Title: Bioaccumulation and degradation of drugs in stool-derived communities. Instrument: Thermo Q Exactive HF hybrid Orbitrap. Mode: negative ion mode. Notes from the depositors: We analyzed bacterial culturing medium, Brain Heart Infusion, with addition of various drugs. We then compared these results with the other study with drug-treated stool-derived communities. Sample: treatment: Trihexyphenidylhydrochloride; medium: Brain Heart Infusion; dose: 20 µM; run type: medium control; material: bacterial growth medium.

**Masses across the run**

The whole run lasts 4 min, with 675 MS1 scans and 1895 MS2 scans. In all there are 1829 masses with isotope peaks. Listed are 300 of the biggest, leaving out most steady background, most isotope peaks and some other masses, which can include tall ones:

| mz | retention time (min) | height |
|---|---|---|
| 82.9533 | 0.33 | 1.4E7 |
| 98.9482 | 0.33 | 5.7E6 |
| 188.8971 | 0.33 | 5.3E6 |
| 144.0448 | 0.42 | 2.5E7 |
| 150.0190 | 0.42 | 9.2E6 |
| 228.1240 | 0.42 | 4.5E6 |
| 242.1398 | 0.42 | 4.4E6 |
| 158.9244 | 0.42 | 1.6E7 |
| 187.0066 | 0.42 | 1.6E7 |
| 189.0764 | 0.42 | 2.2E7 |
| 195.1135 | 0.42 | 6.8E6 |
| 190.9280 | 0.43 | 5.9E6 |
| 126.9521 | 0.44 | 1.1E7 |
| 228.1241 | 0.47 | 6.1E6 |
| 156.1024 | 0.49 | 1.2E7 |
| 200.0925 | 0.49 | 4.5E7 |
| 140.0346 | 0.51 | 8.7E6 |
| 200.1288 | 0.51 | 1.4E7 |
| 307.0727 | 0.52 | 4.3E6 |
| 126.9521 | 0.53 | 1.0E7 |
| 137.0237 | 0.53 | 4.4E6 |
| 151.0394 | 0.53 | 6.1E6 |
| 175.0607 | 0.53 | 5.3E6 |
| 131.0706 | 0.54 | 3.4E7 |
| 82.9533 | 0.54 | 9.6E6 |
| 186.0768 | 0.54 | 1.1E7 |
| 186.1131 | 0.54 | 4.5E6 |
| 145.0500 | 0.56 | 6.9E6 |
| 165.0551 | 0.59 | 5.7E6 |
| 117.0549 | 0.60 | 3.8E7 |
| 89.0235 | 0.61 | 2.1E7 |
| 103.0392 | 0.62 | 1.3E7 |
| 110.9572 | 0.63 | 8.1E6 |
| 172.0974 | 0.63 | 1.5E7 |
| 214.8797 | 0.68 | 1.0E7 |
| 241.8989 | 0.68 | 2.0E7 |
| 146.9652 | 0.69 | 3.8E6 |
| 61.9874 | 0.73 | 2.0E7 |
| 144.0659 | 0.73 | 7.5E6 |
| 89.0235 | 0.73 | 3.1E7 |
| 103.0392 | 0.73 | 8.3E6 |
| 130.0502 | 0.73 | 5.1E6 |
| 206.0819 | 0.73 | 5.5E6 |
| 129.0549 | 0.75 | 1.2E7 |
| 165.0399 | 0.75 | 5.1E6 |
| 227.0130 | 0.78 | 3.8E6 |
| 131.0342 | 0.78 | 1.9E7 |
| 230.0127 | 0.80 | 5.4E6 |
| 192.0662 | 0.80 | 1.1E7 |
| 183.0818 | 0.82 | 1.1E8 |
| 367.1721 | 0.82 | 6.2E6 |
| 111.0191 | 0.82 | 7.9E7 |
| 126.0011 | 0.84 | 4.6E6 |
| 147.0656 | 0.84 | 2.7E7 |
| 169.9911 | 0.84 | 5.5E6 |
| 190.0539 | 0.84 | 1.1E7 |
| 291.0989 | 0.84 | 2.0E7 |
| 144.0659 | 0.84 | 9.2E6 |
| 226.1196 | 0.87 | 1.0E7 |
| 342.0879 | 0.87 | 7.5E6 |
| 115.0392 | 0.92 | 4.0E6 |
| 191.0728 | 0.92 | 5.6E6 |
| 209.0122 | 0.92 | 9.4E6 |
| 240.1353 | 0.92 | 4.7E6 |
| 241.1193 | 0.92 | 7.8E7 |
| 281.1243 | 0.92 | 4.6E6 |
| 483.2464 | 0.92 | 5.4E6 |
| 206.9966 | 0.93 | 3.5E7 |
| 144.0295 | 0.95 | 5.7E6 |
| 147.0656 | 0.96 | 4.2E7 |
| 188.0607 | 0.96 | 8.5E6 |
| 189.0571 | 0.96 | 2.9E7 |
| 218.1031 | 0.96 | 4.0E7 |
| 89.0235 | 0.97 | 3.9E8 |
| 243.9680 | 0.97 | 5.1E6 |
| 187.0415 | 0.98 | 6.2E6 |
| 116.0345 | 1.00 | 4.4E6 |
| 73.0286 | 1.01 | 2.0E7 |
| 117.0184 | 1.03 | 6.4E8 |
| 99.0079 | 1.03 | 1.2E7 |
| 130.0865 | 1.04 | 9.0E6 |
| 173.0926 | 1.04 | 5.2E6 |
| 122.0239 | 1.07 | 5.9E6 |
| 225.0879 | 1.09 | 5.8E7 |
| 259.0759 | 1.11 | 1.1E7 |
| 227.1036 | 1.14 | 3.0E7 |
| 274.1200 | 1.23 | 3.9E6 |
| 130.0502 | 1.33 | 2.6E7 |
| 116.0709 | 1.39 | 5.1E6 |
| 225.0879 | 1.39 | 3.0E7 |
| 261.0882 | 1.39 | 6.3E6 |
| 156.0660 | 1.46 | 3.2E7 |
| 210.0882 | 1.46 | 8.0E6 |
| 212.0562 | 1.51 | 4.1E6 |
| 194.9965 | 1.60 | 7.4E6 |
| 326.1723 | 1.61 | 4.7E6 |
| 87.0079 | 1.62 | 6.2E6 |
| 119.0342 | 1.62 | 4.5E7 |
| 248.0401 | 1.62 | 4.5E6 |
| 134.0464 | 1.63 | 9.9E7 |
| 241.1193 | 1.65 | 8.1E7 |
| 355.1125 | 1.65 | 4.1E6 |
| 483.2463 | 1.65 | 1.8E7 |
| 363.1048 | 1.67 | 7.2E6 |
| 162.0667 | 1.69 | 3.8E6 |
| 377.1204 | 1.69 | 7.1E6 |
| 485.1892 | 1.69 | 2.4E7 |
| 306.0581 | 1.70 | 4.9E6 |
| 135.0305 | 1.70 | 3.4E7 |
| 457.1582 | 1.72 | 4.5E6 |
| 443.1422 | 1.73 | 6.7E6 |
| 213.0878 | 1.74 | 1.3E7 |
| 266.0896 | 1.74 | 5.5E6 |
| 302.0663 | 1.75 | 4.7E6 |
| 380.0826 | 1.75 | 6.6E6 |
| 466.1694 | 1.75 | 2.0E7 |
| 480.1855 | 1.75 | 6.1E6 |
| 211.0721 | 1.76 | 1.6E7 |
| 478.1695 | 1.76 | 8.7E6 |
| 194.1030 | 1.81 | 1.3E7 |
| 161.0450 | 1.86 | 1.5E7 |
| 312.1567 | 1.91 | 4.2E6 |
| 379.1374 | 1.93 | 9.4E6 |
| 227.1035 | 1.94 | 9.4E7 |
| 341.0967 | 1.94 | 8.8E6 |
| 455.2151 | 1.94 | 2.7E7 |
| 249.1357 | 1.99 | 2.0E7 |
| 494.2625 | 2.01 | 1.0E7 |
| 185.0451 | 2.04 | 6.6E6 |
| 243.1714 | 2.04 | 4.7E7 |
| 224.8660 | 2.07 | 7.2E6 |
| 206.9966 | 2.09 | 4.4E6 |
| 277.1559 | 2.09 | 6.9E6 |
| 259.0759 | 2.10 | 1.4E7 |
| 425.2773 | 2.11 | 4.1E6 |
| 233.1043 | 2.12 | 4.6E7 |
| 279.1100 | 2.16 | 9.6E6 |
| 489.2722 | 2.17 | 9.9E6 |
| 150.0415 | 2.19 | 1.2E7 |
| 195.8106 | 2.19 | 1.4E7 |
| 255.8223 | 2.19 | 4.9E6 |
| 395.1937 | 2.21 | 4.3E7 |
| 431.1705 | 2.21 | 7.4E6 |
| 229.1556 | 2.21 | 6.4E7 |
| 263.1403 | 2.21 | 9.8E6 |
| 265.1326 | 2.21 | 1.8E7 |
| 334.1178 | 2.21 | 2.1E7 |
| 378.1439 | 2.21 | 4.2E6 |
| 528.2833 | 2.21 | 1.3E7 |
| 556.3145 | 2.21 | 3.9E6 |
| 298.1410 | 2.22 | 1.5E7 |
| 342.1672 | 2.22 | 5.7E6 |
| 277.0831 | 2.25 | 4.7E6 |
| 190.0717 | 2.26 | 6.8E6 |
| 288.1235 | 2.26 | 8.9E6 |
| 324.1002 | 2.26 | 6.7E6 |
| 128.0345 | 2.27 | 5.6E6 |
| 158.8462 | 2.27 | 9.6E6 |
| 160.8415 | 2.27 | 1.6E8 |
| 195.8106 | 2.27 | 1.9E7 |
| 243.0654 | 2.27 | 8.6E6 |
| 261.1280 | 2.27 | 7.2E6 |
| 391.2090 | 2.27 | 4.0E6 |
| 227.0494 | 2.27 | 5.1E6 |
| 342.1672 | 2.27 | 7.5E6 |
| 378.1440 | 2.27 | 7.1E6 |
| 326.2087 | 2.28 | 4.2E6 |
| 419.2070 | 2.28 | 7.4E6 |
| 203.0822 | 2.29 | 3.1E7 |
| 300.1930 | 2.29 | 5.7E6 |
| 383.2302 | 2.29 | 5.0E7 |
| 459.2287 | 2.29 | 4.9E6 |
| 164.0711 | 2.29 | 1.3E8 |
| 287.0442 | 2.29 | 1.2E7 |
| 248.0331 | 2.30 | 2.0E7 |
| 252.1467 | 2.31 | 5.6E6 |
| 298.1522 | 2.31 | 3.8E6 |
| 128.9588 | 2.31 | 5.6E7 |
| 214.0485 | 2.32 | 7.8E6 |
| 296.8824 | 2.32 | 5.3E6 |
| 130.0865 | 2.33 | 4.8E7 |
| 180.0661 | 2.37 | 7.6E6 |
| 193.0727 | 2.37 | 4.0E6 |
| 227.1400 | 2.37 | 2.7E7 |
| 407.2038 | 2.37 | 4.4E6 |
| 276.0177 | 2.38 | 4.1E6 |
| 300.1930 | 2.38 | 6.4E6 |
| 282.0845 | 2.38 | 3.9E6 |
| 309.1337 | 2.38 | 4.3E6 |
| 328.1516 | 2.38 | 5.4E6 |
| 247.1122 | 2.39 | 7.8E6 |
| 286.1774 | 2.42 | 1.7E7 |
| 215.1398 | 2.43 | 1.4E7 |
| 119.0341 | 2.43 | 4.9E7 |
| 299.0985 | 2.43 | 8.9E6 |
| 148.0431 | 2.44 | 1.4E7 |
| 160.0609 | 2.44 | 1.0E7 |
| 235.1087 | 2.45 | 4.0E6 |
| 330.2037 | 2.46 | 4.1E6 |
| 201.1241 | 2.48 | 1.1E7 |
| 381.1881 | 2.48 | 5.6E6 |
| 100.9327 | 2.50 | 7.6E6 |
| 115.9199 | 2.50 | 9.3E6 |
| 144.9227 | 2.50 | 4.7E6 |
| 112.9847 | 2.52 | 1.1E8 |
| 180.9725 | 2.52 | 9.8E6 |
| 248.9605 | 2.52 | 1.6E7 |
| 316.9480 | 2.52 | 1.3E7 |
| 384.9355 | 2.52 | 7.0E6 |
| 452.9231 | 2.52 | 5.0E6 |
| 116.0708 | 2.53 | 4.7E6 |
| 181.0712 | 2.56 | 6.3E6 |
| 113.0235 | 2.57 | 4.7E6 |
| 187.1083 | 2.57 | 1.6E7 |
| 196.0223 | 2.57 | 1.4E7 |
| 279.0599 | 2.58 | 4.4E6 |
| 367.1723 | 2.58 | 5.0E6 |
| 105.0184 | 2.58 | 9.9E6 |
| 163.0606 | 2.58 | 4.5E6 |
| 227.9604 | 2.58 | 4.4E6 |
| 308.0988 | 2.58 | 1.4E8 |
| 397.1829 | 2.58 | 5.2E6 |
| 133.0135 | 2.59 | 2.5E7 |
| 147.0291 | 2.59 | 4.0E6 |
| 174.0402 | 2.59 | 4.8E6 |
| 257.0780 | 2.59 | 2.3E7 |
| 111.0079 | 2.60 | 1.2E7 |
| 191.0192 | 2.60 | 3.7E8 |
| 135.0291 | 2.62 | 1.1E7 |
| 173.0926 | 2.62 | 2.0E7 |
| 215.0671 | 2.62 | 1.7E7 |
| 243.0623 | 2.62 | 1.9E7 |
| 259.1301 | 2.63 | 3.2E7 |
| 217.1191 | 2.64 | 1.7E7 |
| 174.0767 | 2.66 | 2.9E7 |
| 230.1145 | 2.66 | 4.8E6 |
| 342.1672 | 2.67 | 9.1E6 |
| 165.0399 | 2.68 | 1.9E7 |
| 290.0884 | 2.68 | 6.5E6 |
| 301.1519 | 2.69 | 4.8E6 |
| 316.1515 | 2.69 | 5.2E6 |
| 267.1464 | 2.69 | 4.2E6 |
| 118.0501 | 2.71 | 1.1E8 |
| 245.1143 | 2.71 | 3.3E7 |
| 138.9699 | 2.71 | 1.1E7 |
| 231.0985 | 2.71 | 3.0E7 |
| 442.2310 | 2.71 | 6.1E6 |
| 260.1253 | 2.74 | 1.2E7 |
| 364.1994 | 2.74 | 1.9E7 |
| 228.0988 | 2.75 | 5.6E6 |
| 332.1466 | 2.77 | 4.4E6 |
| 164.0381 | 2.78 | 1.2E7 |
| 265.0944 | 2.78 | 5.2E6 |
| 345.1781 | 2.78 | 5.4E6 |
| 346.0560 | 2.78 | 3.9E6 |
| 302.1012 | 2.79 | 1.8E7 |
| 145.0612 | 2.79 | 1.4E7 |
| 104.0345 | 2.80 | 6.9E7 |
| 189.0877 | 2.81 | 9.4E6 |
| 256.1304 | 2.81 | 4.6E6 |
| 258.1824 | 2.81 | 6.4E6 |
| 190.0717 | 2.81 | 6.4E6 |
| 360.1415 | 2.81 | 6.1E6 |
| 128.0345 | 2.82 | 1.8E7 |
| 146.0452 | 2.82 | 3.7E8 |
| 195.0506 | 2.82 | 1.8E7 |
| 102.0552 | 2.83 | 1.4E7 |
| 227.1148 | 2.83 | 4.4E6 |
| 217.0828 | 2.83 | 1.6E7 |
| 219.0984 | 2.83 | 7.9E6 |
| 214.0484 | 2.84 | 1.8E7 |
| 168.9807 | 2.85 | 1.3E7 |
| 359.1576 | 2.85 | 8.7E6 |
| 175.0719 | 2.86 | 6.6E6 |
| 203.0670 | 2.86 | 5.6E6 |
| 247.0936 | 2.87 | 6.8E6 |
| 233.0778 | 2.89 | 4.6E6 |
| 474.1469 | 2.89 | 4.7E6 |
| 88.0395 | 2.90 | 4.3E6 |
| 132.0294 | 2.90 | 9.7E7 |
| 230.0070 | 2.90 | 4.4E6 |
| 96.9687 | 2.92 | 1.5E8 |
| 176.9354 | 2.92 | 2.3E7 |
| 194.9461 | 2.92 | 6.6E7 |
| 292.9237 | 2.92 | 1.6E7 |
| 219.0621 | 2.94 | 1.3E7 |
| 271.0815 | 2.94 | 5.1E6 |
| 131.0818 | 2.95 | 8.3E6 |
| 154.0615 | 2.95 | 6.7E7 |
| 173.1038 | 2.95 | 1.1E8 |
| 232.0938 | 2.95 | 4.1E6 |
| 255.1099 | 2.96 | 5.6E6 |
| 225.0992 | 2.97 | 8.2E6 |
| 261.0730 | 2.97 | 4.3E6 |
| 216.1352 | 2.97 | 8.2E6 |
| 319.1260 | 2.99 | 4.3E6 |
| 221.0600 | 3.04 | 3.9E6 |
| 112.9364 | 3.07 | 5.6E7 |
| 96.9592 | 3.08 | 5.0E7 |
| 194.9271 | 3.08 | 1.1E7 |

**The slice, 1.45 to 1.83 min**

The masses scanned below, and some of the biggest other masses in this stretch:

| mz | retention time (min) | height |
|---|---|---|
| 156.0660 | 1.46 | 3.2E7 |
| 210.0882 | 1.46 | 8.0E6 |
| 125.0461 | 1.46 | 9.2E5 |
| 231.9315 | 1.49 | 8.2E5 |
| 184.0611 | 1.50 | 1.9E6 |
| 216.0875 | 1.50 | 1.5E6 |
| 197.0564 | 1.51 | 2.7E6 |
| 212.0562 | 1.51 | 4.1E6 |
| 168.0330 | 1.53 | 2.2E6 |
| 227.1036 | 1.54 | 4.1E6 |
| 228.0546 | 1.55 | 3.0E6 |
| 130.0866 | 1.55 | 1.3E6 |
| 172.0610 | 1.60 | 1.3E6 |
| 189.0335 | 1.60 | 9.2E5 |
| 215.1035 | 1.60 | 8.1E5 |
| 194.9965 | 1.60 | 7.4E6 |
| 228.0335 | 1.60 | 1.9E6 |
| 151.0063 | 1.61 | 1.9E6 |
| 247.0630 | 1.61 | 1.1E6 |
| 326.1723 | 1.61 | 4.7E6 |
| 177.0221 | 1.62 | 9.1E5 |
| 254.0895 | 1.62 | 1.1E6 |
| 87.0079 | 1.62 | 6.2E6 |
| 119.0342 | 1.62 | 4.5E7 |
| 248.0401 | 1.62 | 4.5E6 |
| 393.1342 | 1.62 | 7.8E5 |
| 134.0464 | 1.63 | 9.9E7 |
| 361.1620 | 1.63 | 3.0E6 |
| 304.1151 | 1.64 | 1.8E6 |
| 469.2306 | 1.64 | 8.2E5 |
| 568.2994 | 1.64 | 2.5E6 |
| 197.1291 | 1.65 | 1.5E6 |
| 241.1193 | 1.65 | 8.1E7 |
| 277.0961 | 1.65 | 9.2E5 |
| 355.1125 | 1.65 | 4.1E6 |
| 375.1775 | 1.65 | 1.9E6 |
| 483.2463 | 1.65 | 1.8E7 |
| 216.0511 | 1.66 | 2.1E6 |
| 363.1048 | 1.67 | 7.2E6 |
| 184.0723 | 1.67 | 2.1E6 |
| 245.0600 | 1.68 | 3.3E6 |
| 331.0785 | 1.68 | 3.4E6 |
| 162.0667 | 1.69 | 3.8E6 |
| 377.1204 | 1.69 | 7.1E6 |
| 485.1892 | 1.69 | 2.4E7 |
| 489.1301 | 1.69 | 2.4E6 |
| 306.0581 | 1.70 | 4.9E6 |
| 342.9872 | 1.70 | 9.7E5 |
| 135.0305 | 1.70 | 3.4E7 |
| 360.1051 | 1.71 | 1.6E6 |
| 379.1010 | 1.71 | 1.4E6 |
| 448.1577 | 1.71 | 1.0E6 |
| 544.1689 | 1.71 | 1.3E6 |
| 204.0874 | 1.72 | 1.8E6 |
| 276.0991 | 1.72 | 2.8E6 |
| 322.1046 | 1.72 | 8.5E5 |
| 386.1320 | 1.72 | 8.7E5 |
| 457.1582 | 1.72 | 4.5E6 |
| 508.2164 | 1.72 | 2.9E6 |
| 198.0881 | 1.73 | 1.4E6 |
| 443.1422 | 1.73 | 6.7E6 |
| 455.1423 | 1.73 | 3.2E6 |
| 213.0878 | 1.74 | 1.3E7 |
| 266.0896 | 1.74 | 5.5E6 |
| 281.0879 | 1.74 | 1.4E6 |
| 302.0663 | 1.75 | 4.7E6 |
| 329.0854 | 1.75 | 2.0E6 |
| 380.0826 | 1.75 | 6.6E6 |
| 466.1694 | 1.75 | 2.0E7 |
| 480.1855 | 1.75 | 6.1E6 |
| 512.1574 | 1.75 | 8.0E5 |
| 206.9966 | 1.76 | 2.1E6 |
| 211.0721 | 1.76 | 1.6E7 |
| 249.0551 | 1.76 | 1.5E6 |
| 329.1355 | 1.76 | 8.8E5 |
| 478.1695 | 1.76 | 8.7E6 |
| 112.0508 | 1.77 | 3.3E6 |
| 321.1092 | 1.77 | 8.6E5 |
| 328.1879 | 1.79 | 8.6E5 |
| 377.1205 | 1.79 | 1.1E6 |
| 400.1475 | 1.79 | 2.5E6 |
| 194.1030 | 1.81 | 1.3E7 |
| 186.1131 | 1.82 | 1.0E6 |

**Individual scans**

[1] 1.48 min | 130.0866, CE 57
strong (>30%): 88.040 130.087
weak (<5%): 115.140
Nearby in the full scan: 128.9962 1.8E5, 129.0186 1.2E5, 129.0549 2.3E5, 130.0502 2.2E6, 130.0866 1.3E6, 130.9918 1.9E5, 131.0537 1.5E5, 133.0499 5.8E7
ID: Losses from the precursor: C3H6 to 88.040. The ion is C6H12NO2-. A better scan would help confirm this. The spectrum may be mixed.

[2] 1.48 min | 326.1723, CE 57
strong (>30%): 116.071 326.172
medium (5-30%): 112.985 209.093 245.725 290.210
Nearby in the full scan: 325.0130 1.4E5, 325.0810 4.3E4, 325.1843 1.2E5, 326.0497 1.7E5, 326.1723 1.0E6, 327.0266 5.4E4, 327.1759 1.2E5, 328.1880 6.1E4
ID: The ion is C15H24N3O5-. A better scan would help confirm this.

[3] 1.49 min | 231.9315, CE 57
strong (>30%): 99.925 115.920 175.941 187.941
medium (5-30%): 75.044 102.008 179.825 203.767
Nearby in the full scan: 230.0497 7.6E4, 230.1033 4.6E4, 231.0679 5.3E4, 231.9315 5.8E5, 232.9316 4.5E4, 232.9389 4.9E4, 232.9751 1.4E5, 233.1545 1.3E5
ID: Likely inorganic or metal-containing ion.

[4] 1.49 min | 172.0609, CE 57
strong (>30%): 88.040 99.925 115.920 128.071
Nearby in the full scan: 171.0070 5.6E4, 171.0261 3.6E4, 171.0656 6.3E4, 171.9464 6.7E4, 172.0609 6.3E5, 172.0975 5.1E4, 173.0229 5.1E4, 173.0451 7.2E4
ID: Likely formula C7H11NO4 ([M-H]-, ion C7H10NO4-).
Ranked candidates for C7H11NO4 [M-H]-:
  2-(2-oxobutanoylamino)propanoic acid, CCC(=O)C(=O)NC(C)C(=O)O 26%
  other 74%

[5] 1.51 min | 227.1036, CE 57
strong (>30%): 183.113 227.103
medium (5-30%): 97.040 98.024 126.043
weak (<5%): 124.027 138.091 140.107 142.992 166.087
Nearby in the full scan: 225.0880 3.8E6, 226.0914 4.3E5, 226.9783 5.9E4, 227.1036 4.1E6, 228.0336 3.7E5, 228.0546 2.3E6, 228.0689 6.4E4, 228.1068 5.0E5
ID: The ion is C10H15N2O4-. Class: Carboxylic acids and derivatives.

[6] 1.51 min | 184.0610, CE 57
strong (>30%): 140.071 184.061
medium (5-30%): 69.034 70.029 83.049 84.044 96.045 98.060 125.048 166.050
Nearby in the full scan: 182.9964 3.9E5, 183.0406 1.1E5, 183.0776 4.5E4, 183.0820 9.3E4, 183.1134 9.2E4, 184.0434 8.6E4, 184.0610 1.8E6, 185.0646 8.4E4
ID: Assigned ions: 140.071 C7H10NO2-, 96.045 C5H6NO-, 70.029 C3H4NO-. Likely formula C8H11NO4 ([M-H]-, ion C8H10NO4-).

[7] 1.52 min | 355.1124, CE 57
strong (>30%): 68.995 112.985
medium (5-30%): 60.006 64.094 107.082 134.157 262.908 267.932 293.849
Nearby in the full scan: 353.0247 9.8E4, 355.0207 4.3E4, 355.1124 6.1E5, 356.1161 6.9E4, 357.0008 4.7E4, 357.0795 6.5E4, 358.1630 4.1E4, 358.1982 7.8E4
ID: Likely formula C11H18N2O4 ([M+CF3COO]-, ion C13H18F3N2O6-). Class: Carboxylic acids and derivatives. This ion alone may not settle the call.

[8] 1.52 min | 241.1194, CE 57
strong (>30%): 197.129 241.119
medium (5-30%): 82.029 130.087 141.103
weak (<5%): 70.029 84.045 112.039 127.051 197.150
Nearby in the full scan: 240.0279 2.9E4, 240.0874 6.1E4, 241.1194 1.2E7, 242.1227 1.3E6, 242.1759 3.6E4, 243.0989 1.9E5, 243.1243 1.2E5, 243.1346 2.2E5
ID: Elutes with scan 7, and the two masses fit one molecule, C11H18N2O4, as [M+CF3COO]- there and [M-H]- here. That would make the ion C11H17N2O4-.
Ranked candidates for C11H18N2O4 [M-H]-:
  Pyroglutamylleucine, CC(C)CC(NC(=O)C1CCC(=O)N1)C(=O)O 41%
  PyroglutamylIsoleucine, CCC(C)C(NC(=O)C1CCC(=O)N1)C(=O)O 28%
  2-[(5-oxopyrrolidine-2-carbonyl)amino]hexanoic acid, CCCCC(NC(=O)C1CCC(=O)N1)C(=O)O 5%
  other 26%

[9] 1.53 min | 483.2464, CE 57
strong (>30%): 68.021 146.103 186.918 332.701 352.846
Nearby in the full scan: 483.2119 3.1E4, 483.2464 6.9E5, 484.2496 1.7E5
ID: Appears at about the same time as scan 7, and the two masses fit one molecule, C11H18N2O4, as [M+CF3COO]- there and [2M-H]- here. That would make the ion C22H35N4O8-.

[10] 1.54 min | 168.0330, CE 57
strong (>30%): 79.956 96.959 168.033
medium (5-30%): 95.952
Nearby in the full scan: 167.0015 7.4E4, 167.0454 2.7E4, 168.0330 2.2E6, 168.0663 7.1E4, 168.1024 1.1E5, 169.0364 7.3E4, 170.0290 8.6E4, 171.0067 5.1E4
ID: The ion is C4H10NO4S-. Class: Organic sulfuric acids and derivatives.

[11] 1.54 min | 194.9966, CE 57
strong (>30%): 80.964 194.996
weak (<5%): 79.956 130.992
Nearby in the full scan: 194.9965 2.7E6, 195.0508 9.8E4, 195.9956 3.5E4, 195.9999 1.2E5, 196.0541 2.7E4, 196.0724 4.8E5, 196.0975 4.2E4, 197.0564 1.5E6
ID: Likely formula C5H8O6S ([M-H]-, ion C5H7O6S-).
Ranked candidates for C5H8O6S [M-H]-:
  O=C(O)C(=O)CCCS(=O)(=O)O (in silico) 7%
  2-oxo-4-sulfopentanoic acid, CC(CC(=O)C(=O)O)S(=O)(=O)O 5%
  COC(=O)C(=O)CCS(=O)(=O)O (in silico) 3%
  other 85%

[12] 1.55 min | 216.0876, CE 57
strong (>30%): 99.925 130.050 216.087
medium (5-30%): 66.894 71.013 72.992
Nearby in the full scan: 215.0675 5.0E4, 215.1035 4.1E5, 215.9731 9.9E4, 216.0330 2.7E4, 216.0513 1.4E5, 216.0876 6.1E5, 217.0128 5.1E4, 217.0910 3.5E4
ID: The ion is C9H14NO5-. A better scan would help confirm this.

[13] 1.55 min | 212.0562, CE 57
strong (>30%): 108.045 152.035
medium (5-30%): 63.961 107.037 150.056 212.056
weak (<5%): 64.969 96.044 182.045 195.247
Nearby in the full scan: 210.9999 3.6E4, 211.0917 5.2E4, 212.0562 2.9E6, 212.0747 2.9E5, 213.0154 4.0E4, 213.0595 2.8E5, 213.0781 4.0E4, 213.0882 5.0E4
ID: The ion is C9H10NO5-.

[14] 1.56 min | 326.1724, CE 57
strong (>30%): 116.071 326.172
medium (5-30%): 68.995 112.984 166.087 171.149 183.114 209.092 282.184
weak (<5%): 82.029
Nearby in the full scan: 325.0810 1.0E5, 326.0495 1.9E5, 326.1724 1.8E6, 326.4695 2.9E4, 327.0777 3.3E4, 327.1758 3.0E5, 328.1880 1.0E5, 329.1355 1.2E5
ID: Peaks explained: 209.092 C10H13N2O3-, 116.071 C5H10NO2-. The ion is C15H24N3O5-.

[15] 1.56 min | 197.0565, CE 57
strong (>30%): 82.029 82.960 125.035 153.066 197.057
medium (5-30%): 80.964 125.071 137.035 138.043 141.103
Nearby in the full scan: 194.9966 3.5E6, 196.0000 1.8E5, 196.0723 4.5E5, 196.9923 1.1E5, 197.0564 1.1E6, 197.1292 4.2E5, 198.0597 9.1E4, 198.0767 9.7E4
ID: Fragment formulas: 153.066 C7H9N2O2-, 137.035 C6H5N2O2-, 125.071 C6H9N2O-, 125.035 C5H5N2O2-, 82.029 C4H4NO-. The ion is C8H9N2O4-.

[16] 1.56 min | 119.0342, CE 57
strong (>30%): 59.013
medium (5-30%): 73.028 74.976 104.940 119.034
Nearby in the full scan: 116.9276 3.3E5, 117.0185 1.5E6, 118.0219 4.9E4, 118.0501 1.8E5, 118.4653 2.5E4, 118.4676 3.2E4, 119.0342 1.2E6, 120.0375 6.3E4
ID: The ion is C4H7O4-.

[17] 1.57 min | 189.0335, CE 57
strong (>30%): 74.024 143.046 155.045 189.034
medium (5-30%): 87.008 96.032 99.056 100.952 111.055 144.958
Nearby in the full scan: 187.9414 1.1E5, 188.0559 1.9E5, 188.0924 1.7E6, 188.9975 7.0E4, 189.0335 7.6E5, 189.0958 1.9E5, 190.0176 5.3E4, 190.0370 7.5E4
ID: Likely formula C6H10N2O3S ([M-H]-, ion C6H9N2O3S-). Class: Carboxylic acids and derivatives.
Ranked candidates for C6H10N2O3S [M-H]-:
  2-[[(4R)-1,3-thiazolidine-4-carbonyl]amino]acetic acid, O=C(O)CNC(=O)C1CSCN1 (in silico) 23%
  other 77%

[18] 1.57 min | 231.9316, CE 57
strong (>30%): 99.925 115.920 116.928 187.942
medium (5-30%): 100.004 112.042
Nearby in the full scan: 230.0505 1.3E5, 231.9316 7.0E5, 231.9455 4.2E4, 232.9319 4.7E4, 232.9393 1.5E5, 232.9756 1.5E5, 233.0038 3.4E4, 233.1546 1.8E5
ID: Likely inorganic or metal-containing ion.

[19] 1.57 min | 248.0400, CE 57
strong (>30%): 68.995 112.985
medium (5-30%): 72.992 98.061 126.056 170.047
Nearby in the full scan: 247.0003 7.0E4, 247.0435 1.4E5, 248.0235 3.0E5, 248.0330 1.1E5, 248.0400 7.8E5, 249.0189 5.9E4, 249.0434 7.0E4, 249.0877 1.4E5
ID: Tentatively Adenine, Nc1nc[nH]c2ncnc1-2 (C5H5N5, [M+CF3COO]-). This ion alone may not settle the call.

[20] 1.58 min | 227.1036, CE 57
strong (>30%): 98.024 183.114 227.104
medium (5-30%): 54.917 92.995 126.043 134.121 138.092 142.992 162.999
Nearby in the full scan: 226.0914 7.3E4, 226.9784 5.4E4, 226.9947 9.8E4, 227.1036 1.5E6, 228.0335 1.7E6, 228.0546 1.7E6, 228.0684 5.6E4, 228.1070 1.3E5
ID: The ion is C10H15N2O4-.

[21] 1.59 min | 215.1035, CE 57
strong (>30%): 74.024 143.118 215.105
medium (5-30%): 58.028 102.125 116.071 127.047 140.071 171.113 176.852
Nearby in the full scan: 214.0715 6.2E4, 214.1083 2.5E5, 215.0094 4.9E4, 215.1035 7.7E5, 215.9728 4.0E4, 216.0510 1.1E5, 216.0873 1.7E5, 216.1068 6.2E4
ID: Likely formula C9H16N2O4 ([M-H]-, ion C9H15N2O4-).

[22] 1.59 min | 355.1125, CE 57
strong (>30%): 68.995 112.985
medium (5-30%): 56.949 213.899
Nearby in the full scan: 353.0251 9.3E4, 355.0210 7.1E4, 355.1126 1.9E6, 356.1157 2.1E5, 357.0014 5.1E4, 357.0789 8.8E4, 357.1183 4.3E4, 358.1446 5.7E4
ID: Likely formula C11H18N2O4 ([M+CF3COO]-, ion C13H18F3N2O6-). This ion alone may not settle the call.

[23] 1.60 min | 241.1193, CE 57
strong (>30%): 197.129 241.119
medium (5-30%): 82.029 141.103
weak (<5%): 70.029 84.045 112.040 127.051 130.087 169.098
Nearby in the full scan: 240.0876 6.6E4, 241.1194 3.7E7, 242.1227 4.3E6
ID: Appears at about the same time as scan 7, and together they fit one molecule, C11H18N2O4, as [M+CF3COO]- there and [M-H]- here. That would make the ion C11H17N2O4-.
Ranked candidates for C11H18N2O4 [M-H]-:
  Pyroglutamylleucine, CC(C)CC(NC(=O)C1CCC(=O)N1)C(=O)O 41%
  PyroglutamylIsoleucine, CCC(C)C(NC(=O)C1CCC(=O)N1)C(=O)O 28%
  2-[(5-oxopyrrolidine-2-carbonyl)amino]hexanoic acid, CCCCC(NC(=O)C1CCC(=O)N1)C(=O)O 5%
  other 26%

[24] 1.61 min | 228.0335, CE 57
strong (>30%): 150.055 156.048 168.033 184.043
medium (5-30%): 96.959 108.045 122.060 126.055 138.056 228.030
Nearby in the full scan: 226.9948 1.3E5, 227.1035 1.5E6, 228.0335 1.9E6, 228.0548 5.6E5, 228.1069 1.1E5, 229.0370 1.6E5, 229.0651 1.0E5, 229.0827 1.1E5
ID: Likely formula C9H11NO4S ([M-H]-, ion C9H10NO4S-).

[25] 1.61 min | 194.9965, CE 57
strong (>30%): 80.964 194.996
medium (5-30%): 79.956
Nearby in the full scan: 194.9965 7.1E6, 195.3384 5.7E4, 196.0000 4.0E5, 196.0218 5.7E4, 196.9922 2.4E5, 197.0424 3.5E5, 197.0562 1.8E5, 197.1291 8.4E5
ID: Likely formula C5H8O6S ([M-H]-, ion C5H7O6S-).
Ranked candidates for C5H8O6S [M-H]-:
  O=C(O)C(=O)CCCS(=O)(=O)O (in silico) 7%
  2-oxo-4-sulfopentanoic acid, CC(CC(=O)C(=O)O)S(=O)(=O)O 5%
  COC(=O)C(=O)CCS(=O)(=O)O (in silico) 3%
  other 85%

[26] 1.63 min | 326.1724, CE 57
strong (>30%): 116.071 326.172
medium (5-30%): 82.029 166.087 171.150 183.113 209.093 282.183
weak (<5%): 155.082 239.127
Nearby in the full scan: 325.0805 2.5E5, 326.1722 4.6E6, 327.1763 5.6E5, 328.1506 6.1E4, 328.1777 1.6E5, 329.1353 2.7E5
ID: Assigned product ions: 209.093 C10H13N2O3-, 116.071 C5H10NO2-. The ion is C15H24N3O5-.

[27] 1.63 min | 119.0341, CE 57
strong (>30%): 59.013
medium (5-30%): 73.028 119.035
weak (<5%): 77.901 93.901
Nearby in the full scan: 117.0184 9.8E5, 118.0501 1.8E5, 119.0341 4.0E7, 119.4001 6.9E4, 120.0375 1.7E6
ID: The ion is C4H7O4-.

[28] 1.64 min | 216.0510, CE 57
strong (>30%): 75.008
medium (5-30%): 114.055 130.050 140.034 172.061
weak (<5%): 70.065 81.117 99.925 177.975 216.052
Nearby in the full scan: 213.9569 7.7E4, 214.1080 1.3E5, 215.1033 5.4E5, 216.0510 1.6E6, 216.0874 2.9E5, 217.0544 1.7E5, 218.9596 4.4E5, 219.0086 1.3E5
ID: Fragment formulas: 140.034 C6H6NO3-, 114.055 C5H8NO2-, 75.008 C2H3O3-. Likely formula C8H11NO6 ([M-H]-, ion C8H10NO6-). Class: Carboxylic acids and derivatives.
Ranked candidates for C8H11NO6 [M-H]-:
  O=C(O)COC(=O)N1CCCC1C(=O)O (in silico) 15%
  other 85%

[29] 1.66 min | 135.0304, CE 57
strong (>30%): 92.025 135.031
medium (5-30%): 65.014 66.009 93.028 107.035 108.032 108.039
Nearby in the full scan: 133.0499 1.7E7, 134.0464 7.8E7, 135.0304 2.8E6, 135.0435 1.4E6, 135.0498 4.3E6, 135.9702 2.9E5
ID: The ion is C5H3N4O-. Class: Imidazopyrimidines.

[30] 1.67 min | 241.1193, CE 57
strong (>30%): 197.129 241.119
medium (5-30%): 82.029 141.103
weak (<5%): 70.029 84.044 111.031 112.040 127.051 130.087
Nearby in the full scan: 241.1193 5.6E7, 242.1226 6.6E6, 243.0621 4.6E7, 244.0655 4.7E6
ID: Appears at about the same time as scan 7, and the two masses fit one molecule, C11H18N2O4, as [M+CF3COO]- there and [M-H]- here. So this ion is probably C11H17N2O4-.
Ranked candidates for C11H18N2O4 [M-H]-:
  Pyroglutamylleucine, CC(C)CC(NC(=O)C1CCC(=O)N1)C(=O)O 41%
  PyroglutamylIsoleucine, CCC(C)C(NC(=O)C1CCC(=O)N1)C(=O)O 28%
  2-[(5-oxopyrrolidine-2-carbonyl)amino]hexanoic acid, CCCCC(NC(=O)C1CCC(=O)N1)C(=O)O 5%
  other 26%

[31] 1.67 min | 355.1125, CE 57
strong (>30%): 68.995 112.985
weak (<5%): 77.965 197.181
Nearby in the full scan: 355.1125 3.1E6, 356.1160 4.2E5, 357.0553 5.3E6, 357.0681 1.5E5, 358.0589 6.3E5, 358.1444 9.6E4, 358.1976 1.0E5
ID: The ion is C13H18F3N2O6-. Class: Carboxylic acids and derivatives. This ion alone may not settle the call.

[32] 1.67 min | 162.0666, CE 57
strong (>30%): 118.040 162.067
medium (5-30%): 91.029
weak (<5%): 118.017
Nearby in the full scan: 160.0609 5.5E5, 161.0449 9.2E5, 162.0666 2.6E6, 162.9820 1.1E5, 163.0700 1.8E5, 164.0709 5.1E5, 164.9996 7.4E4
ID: Fragments: 118.040 C6H4N3-, 91.029 C5H3N2-. Best ion formula, uncertain: C8H8N3O-.

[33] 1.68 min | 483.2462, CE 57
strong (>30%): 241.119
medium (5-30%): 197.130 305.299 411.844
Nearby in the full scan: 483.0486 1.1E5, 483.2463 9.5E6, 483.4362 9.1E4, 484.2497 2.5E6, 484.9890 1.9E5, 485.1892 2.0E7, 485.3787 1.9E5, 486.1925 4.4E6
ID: Appears at about the same time as scan 7, and together they fit one molecule, C11H18N2O4, as [M+CF3COO]- there and [2M-H]- here. That would make the ion C22H35N4O8-.

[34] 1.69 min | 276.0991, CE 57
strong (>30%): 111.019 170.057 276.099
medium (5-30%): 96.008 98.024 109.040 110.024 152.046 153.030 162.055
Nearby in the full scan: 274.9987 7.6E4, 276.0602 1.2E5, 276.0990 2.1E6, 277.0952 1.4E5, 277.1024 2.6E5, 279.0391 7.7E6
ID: Fragment formulas: 170.057 C6H8N3O3-, 153.030 C6H5N2O3-, 111.019 C4H3N2O2-. Likely formula C13H15N3O4 ([M-H]-, ion C13H14N3O4-). Class: Carboxylic acids and derivatives.
Ranked candidates for C13H15N3O4 [M-H]-:
  NC(=O)CC1NC(=O)C(Cc2ccc(O)cc2)NC1=O (in silico) 18%
  O=C1CNC(=O)C(Cc2ccc(O)cc2)NC(=O)CN1 (in silico) 3%
  other 79%

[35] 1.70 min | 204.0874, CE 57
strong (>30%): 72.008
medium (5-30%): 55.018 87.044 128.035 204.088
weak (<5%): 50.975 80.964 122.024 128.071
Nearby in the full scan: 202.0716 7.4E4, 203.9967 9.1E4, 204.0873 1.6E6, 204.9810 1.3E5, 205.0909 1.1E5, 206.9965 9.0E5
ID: The ion is C8H14NO5-. Class: Carboxylic acids and derivatives.

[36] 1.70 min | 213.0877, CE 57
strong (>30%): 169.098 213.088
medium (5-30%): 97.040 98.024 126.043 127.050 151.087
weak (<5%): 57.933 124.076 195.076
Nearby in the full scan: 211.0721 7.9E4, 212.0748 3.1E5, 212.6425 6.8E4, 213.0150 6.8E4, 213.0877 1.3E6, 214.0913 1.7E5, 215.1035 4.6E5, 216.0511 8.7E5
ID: Assigned ions: 169.098 C8H13N2O2-, 151.087 C8H11N2O-, 98.024 C4H4NO2-, 97.040 C4H5N2O-. The ion is C9H13N2O4-.

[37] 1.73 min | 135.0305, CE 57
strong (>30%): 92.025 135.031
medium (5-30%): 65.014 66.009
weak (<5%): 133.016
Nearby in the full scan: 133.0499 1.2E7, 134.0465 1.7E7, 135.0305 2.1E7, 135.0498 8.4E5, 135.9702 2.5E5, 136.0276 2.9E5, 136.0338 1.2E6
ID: Assigned product ions: 92.025 C4H2N3-, 65.014 C3HN2-. Likely formula C5H4N4O ([M-H]-, ion C5H3N4O-). Class: Imidazopyrimidines.
Ranked candidates for C5H4N4O [M-H]-:
  Hypoxanthine, Oc1ncnc2nc[nH]c12 26%
  Allopurinol, Oc1ncnc2n[nH]cc12 16%
  2-Hydroxypurine, O=c1ncc2[nH]cnc2[nH]1 5%
  other 53%

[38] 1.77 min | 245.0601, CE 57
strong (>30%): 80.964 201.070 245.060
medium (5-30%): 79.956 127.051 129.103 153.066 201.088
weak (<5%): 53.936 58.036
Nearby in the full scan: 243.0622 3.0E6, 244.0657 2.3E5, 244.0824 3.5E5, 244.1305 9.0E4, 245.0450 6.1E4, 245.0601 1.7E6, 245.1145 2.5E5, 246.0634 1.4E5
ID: Ion C9H13N2O4S-; neutral C9H14N2O4S, RDBE 4; structure open.

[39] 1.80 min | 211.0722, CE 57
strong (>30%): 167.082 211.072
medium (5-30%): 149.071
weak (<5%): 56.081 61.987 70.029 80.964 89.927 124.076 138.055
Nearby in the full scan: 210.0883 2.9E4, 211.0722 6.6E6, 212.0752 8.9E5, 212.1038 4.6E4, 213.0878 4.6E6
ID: The ion is C9H11N2O4-.

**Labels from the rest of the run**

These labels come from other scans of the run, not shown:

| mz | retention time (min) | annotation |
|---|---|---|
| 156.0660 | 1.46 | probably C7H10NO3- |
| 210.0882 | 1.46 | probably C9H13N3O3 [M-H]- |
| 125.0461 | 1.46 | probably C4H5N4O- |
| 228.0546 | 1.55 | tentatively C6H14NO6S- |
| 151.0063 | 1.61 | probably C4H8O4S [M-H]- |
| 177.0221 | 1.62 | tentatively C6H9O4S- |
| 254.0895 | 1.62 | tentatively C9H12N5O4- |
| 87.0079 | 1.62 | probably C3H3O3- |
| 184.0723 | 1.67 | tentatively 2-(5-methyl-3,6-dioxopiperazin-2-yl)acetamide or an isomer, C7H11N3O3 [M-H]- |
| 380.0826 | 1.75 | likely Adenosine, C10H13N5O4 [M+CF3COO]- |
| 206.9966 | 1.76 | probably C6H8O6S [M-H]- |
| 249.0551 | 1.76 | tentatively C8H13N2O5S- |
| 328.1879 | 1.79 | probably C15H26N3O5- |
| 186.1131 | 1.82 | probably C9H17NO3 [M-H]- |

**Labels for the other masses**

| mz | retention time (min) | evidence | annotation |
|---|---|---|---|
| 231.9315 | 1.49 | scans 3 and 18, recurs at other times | probably an inorganic or metal-containing ion (perhaps background, or a peak's tail) |
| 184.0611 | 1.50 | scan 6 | probably C8H11NO4 [M-H]- |
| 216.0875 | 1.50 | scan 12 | probably C9H14NO5- |
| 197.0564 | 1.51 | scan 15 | C8H9N2O4- |
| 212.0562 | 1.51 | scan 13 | C9H10NO5- |
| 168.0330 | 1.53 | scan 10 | C4H10NO4S- |
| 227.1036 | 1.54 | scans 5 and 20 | C10H15N2O4- |
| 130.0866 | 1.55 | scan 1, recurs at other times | probably C6H12NO2- (the spectrum may be mixed) (perhaps background, or a peak's tail) |
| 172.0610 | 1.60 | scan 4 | probably C7H11NO4 [M-H]- |
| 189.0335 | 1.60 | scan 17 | probably C6H10N2O3S [M-H]- |
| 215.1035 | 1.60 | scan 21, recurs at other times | probably C9H16N2O4 [M-H]- (perhaps background, or a peak's tail) |
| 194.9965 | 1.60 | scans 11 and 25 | probably C5H8O6S [M-H]- |
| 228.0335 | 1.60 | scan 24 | probably C9H11NO4S [M-H]- |
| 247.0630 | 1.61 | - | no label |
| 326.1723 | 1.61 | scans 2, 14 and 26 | probably C15H24N3O5- |
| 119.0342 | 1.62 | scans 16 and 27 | C4H7O4- |
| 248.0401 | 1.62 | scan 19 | tentatively Adenine, C5H5N5 [M+CF3COO]- |
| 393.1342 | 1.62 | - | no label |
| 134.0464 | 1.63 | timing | probably [M-H]- of the molecule that gives 248.0401 (tentatively Adenine) |
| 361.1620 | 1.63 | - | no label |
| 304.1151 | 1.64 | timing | probably [M+NO3]- of the molecule that gives 241.1193 (C11H18N2O4) |
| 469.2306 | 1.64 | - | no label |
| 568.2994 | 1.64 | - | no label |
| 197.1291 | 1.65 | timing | probably an in-source fragment of the molecule that gives 241.1193 (C11H18N2O4) |
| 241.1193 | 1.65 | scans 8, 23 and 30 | probably C11H18N2O4 [M-H]- |
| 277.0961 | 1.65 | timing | probably [M+Cl]- of the molecule that gives 241.1193 (C11H18N2O4) |
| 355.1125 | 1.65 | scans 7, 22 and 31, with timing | probably [M+CF3COO]- of the molecule that gives 241.1193 (C11H18N2O4) |
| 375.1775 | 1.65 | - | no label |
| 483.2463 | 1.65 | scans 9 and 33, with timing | probably [2M-H]- of the molecule that gives 241.1193 (C11H18N2O4) |
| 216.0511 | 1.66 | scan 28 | probably C8H11NO6 [M-H]- |
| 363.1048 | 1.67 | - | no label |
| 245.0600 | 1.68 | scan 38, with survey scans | probably an isotope peak of 243.0622, and not the ion that its scan alone suggests |
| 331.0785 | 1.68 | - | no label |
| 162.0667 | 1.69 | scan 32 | tentatively C8H8N3O- |
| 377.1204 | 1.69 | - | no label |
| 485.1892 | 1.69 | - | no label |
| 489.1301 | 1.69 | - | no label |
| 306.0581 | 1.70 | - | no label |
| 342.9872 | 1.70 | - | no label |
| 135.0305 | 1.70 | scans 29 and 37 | probably C5H4N4O [M-H]- |
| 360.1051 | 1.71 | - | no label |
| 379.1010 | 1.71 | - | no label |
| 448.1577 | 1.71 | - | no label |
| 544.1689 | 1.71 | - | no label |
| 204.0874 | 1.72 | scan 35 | C8H14NO5- |
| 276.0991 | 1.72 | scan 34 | probably C13H15N3O4 [M-H]- |
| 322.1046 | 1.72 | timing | probably [M+HCOO]- of the molecule that gives 276.0991 (C13H15N3O4) |
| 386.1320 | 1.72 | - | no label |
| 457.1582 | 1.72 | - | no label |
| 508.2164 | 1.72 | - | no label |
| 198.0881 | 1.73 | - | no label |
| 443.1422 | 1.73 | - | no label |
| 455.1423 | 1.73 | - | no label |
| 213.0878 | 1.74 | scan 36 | C9H13N2O4- |
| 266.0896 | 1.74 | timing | probably [M-H]- of the molecule that gives 380.0826 (likely Adenosine) |
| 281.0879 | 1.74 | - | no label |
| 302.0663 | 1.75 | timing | probably [M+Cl]- of the molecule that gives 380.0826 (likely Adenosine) |
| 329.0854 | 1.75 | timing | probably [M+NO3]- of the molecule that gives 380.0826 (likely Adenosine) |
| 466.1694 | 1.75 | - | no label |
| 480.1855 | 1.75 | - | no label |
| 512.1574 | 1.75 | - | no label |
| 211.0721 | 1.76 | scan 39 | C9H11N2O4- |
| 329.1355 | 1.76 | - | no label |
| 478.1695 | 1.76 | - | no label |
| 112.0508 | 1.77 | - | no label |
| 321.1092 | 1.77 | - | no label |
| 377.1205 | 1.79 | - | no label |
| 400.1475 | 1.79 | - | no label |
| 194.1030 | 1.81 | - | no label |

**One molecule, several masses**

- At 1.62 min, 2 masses probably come from one molecule, tentatively Adenine (C5H5N5): 248.0401 [M+CF3COO]- and 134.0464 [M-H]-.
- At 1.65 min, 6 masses probably come from one molecule, C11H18N2O4: 241.1193 [M-H]-, 277.0961 [M+Cl]-, 304.1151 [M+NO3]-, 355.1125 [M+CF3COO]-, 483.2463 [2M-H]- and 197.1291 fragment.
- At 1.72 min, 2 masses probably come from one molecule, C13H15N3O4: 276.0991 [M-H]- and 322.1046 [M+HCOO]-.
- At 1.75 min, 4 masses probably come from one molecule, likely Adenosine (C10H13N5O4): 380.0826 [M+CF3COO]-, 266.0896 [M-H]-, 302.0663 [M+Cl]- and 329.0854 [M+NO3]-.